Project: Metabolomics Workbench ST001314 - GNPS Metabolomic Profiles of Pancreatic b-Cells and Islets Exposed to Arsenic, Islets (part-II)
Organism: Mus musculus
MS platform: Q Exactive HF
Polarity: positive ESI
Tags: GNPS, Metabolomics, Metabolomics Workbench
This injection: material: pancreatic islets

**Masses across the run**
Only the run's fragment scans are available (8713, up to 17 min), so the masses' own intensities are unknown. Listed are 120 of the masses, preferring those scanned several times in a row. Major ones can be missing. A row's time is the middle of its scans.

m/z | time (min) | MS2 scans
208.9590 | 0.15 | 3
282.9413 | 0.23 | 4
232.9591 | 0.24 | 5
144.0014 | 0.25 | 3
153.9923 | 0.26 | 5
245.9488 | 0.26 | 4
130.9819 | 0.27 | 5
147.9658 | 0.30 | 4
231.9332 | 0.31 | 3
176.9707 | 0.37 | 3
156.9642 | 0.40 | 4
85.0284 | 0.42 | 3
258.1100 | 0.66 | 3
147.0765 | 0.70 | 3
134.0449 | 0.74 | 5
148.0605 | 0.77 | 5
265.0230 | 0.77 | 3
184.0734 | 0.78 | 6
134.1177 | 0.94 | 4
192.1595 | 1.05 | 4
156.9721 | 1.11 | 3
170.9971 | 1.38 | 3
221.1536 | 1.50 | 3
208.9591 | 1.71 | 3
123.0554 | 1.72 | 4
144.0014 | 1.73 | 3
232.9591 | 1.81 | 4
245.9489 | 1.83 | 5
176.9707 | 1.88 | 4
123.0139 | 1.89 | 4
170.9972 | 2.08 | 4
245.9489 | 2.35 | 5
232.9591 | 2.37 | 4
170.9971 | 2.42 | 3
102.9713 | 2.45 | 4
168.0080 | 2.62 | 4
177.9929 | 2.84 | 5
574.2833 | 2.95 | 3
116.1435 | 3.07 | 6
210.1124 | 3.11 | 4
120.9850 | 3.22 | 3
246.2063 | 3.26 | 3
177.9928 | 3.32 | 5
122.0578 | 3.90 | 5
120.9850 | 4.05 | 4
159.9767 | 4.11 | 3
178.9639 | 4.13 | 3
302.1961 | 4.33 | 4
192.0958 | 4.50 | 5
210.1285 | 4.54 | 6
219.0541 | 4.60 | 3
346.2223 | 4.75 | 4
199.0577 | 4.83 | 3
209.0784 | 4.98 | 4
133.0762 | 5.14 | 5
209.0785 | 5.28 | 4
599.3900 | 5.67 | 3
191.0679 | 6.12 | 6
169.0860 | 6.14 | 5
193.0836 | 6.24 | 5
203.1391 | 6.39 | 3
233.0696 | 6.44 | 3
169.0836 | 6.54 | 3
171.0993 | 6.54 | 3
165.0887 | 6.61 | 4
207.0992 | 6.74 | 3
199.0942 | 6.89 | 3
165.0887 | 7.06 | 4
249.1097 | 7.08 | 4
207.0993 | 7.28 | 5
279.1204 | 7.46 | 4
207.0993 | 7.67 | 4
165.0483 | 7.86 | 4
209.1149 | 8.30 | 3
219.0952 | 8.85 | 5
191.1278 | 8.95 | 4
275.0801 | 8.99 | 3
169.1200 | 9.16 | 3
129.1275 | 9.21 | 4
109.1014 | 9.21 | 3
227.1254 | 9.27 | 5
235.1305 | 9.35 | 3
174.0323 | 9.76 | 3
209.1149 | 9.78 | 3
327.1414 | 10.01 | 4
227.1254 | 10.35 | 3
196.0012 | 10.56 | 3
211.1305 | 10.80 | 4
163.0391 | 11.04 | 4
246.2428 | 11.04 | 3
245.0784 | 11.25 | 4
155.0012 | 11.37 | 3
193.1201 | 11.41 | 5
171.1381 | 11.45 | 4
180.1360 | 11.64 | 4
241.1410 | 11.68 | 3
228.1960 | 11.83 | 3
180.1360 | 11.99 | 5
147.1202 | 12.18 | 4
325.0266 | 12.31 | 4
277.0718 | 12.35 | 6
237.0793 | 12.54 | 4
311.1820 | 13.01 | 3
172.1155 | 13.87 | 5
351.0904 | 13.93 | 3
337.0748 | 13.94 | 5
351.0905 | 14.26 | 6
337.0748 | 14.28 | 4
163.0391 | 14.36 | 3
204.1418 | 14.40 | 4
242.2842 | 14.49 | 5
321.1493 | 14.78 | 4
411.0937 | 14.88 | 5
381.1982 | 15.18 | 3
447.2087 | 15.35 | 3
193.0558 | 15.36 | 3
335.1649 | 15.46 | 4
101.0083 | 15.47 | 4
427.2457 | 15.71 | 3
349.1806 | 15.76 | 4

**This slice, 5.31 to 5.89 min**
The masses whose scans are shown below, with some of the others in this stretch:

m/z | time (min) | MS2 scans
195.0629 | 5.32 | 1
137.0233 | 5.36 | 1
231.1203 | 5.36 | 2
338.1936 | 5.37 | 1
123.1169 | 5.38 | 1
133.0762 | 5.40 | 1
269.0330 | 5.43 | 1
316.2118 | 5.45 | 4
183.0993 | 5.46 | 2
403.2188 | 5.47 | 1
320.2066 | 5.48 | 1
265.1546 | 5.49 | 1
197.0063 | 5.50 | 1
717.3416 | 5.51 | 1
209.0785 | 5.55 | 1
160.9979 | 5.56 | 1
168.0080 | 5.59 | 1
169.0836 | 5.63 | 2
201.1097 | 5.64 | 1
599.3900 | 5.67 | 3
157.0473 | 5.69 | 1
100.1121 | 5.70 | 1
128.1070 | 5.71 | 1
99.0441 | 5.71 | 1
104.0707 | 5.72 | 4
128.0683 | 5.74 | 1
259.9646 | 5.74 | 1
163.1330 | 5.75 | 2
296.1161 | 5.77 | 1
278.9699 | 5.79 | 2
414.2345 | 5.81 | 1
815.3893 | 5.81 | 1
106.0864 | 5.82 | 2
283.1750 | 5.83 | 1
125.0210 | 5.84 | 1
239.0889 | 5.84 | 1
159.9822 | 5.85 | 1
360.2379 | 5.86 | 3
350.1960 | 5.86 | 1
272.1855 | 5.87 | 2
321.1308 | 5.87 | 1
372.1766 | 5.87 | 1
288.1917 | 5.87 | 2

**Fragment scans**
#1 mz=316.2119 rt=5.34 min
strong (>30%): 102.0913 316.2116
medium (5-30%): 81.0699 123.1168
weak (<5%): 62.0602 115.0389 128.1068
Likely formula C16H29NO5 ([M+H]+, ion C16H30NO5+). Confidence 0.92.
Ranked candidates for C16H29NO5 [M+H]+: COC(=O)CCC(=O)OCCN1C(C)(C)CC(O)CC1(C)C: 11%; CC1(C)CC(OC(=O)CCCC(=O)O)CC(C)(C)N1CCO (in silico): 3%; COC(=O)CCC(=O)OC1CC(C)(C)N(CCO)C(C)(C)C1 (in silico): 3%; something else: 83%
Peak formulas, by exact mass: 62.0602 = C2H8NO+; 81.0699 = C6H9+; 102.0913 = C5H12NO+; 115.0389 = C5H7O3+; 123.1168 = C9H15+; 128.1068 = C7H14NO+; 316.2116 = C16H30NO5+ precursor

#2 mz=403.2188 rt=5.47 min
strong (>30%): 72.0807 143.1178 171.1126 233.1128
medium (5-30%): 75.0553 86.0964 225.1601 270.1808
Likely formula C17H30N4O7 ([M+H]+, ion C17H31N4O7+). Confidence 0.98.
Ranked candidates for C17H30N4O7 [M+H]+: CC(C)CC(NC(=O)CN)C(=O)NC(C(=O)NC(CC(=O)O)C(=O)O)C(C)C (in silico): 7%; CCC(C)C(NC(=O)CN)C(=O)NC(C(=O)NC(CC(=O)O)C(=O)O)C(C)C (in silico): 4%; something else: 89%
Peak formulas, by exact mass: 72.0807 = C4H10N+; 75.0553 = C2H7N2O+; 86.0964 = C5H12N+; 143.1178 = C7H15N2O+; 171.1126 = C8H15N2O2+; 225.1601 = C12H21N2O2+; 233.1128 = C9H17N2O5+; 270.1808 = C13H24N3O3+

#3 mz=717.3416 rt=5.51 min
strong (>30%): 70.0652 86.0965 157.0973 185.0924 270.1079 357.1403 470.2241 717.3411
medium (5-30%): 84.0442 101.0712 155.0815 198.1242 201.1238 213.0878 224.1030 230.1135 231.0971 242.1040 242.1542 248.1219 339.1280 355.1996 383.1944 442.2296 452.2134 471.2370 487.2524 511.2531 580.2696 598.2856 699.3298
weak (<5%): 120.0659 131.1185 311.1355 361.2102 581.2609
Likely formula C29H48N8O13 ([M+H]+, ion C29H49N8O13+). Confidence 0.99.
Peak formulas, by exact mass: 70.0652 = C4H8N+; 84.0442 = C4H6NO+; 86.0965 = C5H12N+; 101.0712 = C4H9N2O+; 120.0659 = C4H10NO3+; 131.1185 = C6H15N2O+; 155.0815 = C7H11N2O2+; 157.0973 = C7H13N2O2+; 185.0924 = C8H13N2O3+; 198.1242 = C9H16N3O2+; 201.1238 = C9H17N2O3+; 224.1030 = C10H14N3O3+; 230.1135 = C9H16N3O4+; 231.0971 = C9H15N2O5+; 242.1040 = C12H12N5O+; 242.1542 = C16H20NO+; 270.1079 = C11H16N3O5+; 339.1280 = C13H23O10+; 355.1996 = C17H23N8O+; 357.1403 = C14H21N4O7+; 361.2102 = C16H25N8O2+; 383.1944 = C18H23N8O2+; 442.2296 = C19H32N5O7+; 699.3298 = C29H47N8O12+ (loss of H2O); 717.3411 = C29H49N8O13+ precursor

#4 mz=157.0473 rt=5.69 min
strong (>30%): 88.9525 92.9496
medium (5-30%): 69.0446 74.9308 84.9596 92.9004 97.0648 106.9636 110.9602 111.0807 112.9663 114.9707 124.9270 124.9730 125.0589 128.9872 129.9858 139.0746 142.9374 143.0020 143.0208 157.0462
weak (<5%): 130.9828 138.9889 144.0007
Unknown.

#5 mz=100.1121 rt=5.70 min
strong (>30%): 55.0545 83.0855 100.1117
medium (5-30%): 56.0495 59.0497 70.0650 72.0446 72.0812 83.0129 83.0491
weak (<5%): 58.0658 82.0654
Tentatively Cyclohexylamine, NC1CCCCC1 (C6H13N, [M+H]+). Confidence 0.62. Class: Organonitrogen compounds.
Ranked candidates for C6H13N [M+H]+: Cyclohexylamine, NC1CCCCC1: 62%; something else: 38%
Peak formulas, by exact mass: 55.0545 = C4H7+ (loss of C2H7N); 56.0495 = C3H6N+ (loss of C3H8); 58.0658 = C3H8N+ (loss of C3H6); 70.0650 = C4H8N+ (loss of C2H6); 72.0812 = C4H10N+ (loss of C2H4); 83.0855 = C6H11+ (loss of NH3); 100.1117 = C6H14N+ precursor

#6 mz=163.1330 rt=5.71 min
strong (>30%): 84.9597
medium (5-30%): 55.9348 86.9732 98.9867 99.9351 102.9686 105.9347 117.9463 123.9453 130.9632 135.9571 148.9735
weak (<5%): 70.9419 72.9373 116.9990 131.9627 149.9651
Likely inorganic or metal-containing ion. Confidence 0.80.

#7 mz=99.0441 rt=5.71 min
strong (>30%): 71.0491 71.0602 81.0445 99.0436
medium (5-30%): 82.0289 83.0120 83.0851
Likely formula C5H6O2 ([M+H]+, ion C5H7O2+).

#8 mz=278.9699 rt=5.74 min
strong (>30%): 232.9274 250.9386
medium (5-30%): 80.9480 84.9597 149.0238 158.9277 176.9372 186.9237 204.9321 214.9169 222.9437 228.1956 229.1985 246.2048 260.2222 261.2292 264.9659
Likely inorganic or metal-containing ion. Confidence 0.80.

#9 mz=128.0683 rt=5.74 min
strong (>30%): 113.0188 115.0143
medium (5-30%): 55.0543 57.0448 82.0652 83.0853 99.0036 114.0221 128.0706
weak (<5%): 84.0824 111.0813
Ion formula C4H11NNaO2+; adduct and structure open. This ion alone may not settle the call. Much of the strong signal is not assigned to this ion.

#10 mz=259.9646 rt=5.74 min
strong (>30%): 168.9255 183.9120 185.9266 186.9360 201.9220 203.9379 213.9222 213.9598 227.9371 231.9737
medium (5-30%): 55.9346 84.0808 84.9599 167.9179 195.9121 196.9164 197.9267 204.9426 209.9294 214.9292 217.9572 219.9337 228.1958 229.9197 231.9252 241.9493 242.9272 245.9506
Likely inorganic or metal-containing ion. Confidence 0.80.

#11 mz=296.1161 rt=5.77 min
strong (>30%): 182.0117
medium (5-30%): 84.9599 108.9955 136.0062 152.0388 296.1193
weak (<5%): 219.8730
Likely formula C11H21NO6S ([M+H]+, ion C11H22NO6S+). Confidence 0.90. Class: Fatty Acyls. This ion alone may not settle the call.
Peak formulas, by exact mass: 108.9955 = C2H5O3S+; 136.0062 = C3H6NO3S+; 182.0117 = C4H8NO5S+; 296.1193 = C11H22NO6S+ precursor

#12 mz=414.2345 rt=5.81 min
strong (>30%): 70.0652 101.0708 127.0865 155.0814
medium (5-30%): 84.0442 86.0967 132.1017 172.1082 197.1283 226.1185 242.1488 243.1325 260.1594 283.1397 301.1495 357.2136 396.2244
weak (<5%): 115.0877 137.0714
Likely formula C18H31N5O6 ([M+H]+, ion C18H32N5O6+). Confidence 1.00. Class: Polypeptides.
Peak formulas, by exact mass: 70.0652 = C4H8N+; 84.0442 = C4H6NO+; 86.0967 = C5H12N+; 101.0708 = C4H9N2O+; 127.0865 = C6H11N2O+; 132.1017 = C6H14NO2+; 137.0714 = C7H9N2O+; 155.0814 = C7H11N2O2+; 172.1082 = C7H14N3O2+; 197.1283 = C10H17N2O2+; 226.1185 = C10H16N3O3+; 242.1488 = C11H20N3O3+; 243.1325 = C9H17N5O3+•; 260.1594 = C11H22N3O4+; 283.1397 = C12H19N4O4+; 301.1495 = C12H21N4O5+; 357.2136 = C16H29N4O5+ (loss of C2H3NO); 396.2244 = C18H30N5O5+ (loss of H2O)

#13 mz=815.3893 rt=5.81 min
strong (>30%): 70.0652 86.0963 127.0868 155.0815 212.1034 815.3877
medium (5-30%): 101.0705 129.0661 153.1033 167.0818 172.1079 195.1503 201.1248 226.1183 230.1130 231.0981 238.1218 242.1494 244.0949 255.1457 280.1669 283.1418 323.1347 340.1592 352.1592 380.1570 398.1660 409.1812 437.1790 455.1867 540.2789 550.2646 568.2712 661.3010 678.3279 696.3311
Likely formula C33H54N10O14 ([M+H]+, ion C33H55N10O14+). Confidence 0.78.
Peak formulas, by exact mass: 70.0652 = C4H8N+; 86.0963 = C5H12N+; 101.0705 = C4H9N2O+; 127.0868 = C6H11N2O+; 129.0661 = C5H9N2O2+; 155.0815 = C7H11N2O2+; 167.0818 = C8H11N2O2+; 172.1079 = C7H14N3O2+; 212.1034 = C9H14N3O3+; 226.1183 = C10H16N3O3+; 230.1130 = C9H16N3O4+; 238.1218 = C16H16NO+; 242.1494 = C11H20N3O3+; 244.0949 = C10H10N7O+; 255.1457 = C11H19N4O3+; 280.1669 = C16H24O4+•; 283.1418 = C13H15N8+; 323.1347 = C14H19N4O5+; 340.1592 = C13H26NO9+; 352.1592 = C14H26NO9+; 409.1812 = C16H29N2O10+; 661.3010 = C25H43N9O12+•; 696.3311 = C29H46N9O11+; 815.3877 = C33H55N10O14+ precursor

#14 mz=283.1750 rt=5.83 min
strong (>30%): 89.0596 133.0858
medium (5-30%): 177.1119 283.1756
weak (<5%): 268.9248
Hexaethylene glycol, C12H26O7, [M+H]+, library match (level 2). SMILES OCCOCCOCCOCCOCCOCCO Regioisomers cannot be ruled out by MS2.
Peak formulas, by exact mass: 89.0596 = C4H9O2+ (piece *CCOCCO); 133.0858 = C6H13O3+ (piece *CCOCCOCCO); 177.1119 = C8H17O4+ (piece *CCOCCOCCOCCO); 283.1756 = C12H27O7+ precursor

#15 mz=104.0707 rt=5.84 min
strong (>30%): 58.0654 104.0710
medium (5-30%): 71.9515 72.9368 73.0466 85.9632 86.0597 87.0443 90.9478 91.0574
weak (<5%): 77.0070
Likely formula C4H9NO2 ([M+H]+, ion C4H10NO2+). Confidence 1.00.
Ranked candidates for C4H9NO2 [M+H]+: 2-aminobutyric acid, CCC(N)C(=O)O: 34%; Dimethylglycine, CN(C)CC(=O)O: 6%; 2-hydroxy-N,N-dimethylacetamide, CN(C)C(=O)CO: 4%; something else: 56%
Peak formulas, by exact mass: 58.0654 = C3H8N+ (loss of CH2O2); 86.0597 = C4H8NO+ (loss of H2O); 87.0443 = C4H7O2+ (loss of NH3); 104.0710 = C4H10NO2+ precursor

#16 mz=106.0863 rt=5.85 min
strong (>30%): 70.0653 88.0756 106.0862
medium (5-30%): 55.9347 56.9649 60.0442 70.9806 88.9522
Best structure, with high confidence: Diethanolamine, OCCNCCO (C4H11NO2, [M+H]+). Confidence 0.90.
Ranked candidates for C4H11NO2 [M+H]+: Diethanolamine, OCCNCCO: 90%; something else: 10%
Peak formulas, by exact mass: 60.0442 = C2H6NO+ (loss of C2H6O); 70.0653 = C4H8N+ (loss of 2 H2O); 88.0756 = C4H10NO+ (loss of H2O); 106.0862 = C4H12NO2+ precursor

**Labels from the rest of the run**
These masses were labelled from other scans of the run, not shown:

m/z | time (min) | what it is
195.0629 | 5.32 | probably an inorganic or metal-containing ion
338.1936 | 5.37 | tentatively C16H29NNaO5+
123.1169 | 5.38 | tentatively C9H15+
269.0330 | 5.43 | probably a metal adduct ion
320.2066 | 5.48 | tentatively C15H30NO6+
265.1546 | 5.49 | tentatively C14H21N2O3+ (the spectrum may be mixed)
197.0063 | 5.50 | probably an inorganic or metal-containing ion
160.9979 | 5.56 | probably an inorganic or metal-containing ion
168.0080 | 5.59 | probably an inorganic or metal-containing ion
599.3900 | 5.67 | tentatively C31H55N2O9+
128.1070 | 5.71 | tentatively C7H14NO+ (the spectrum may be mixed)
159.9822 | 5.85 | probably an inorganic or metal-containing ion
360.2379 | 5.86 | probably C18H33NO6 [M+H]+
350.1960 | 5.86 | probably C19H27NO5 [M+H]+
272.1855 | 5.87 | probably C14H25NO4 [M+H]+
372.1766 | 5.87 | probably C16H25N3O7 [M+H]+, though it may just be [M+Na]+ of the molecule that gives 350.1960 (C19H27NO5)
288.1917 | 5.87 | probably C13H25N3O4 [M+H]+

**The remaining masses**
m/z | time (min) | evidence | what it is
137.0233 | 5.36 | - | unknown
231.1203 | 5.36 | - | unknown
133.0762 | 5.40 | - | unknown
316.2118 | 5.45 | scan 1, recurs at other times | probably C16H29NO5 [M+H]+ (perhaps background, or a peak's tail)
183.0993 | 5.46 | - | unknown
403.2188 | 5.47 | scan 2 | probably C17H30N4O7 [M+H]+
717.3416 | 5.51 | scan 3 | probably C29H48N8O13 [M+H]+
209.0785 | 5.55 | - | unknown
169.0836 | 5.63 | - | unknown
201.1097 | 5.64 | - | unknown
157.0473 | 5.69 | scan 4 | unknown
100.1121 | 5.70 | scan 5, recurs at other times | tentatively Cyclohexylamine, C6H13N [M+H]+, usually a lab contaminant (perhaps background, or a peak's tail)
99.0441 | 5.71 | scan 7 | probably C5H6O2 [M+H]+
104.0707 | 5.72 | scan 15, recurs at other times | probably C4H9NO2 [M+H]+ (perhaps background, or a peak's tail)
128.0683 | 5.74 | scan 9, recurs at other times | probably C4H11NNaO2+ (the spectrum may be mixed) (perhaps background, or a peak's tail)
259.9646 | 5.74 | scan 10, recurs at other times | probably an inorganic or metal-containing ion (perhaps background, or a peak's tail)
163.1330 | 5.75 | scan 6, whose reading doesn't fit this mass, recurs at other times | unknown (perhaps background, or a peak's tail)
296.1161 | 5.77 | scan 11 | probably C11H21NO6S [M+H]+
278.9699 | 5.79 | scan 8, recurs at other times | probably an inorganic or metal-containing ion (perhaps background, or a peak's tail)
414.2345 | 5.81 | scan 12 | probably C18H31N5O6 [M+H]+
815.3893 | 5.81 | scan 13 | probably C33H54N10O14 [M+H]+
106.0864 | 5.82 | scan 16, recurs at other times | Diethanolamine, C4H11NO2 [M+H]+, usually a lab contaminant (perhaps background, or a peak's tail)
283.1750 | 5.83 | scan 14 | putatively Hexaethylene glycol, C12H26O7 [M+H]+, usually a lab contaminant
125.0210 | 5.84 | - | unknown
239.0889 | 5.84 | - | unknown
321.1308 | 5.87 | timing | probably [M+K]+ of the molecule that gives 283.1750 (putatively Hexaethylene glycol), usually a lab contaminant

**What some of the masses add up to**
- At 5.83 min, 2 masses probably come from one molecule, putatively Hexaethylene glycol (C12H26O7), usually a lab contaminant: 283.1750 [M+H]+ and 321.1308 [M+K]+.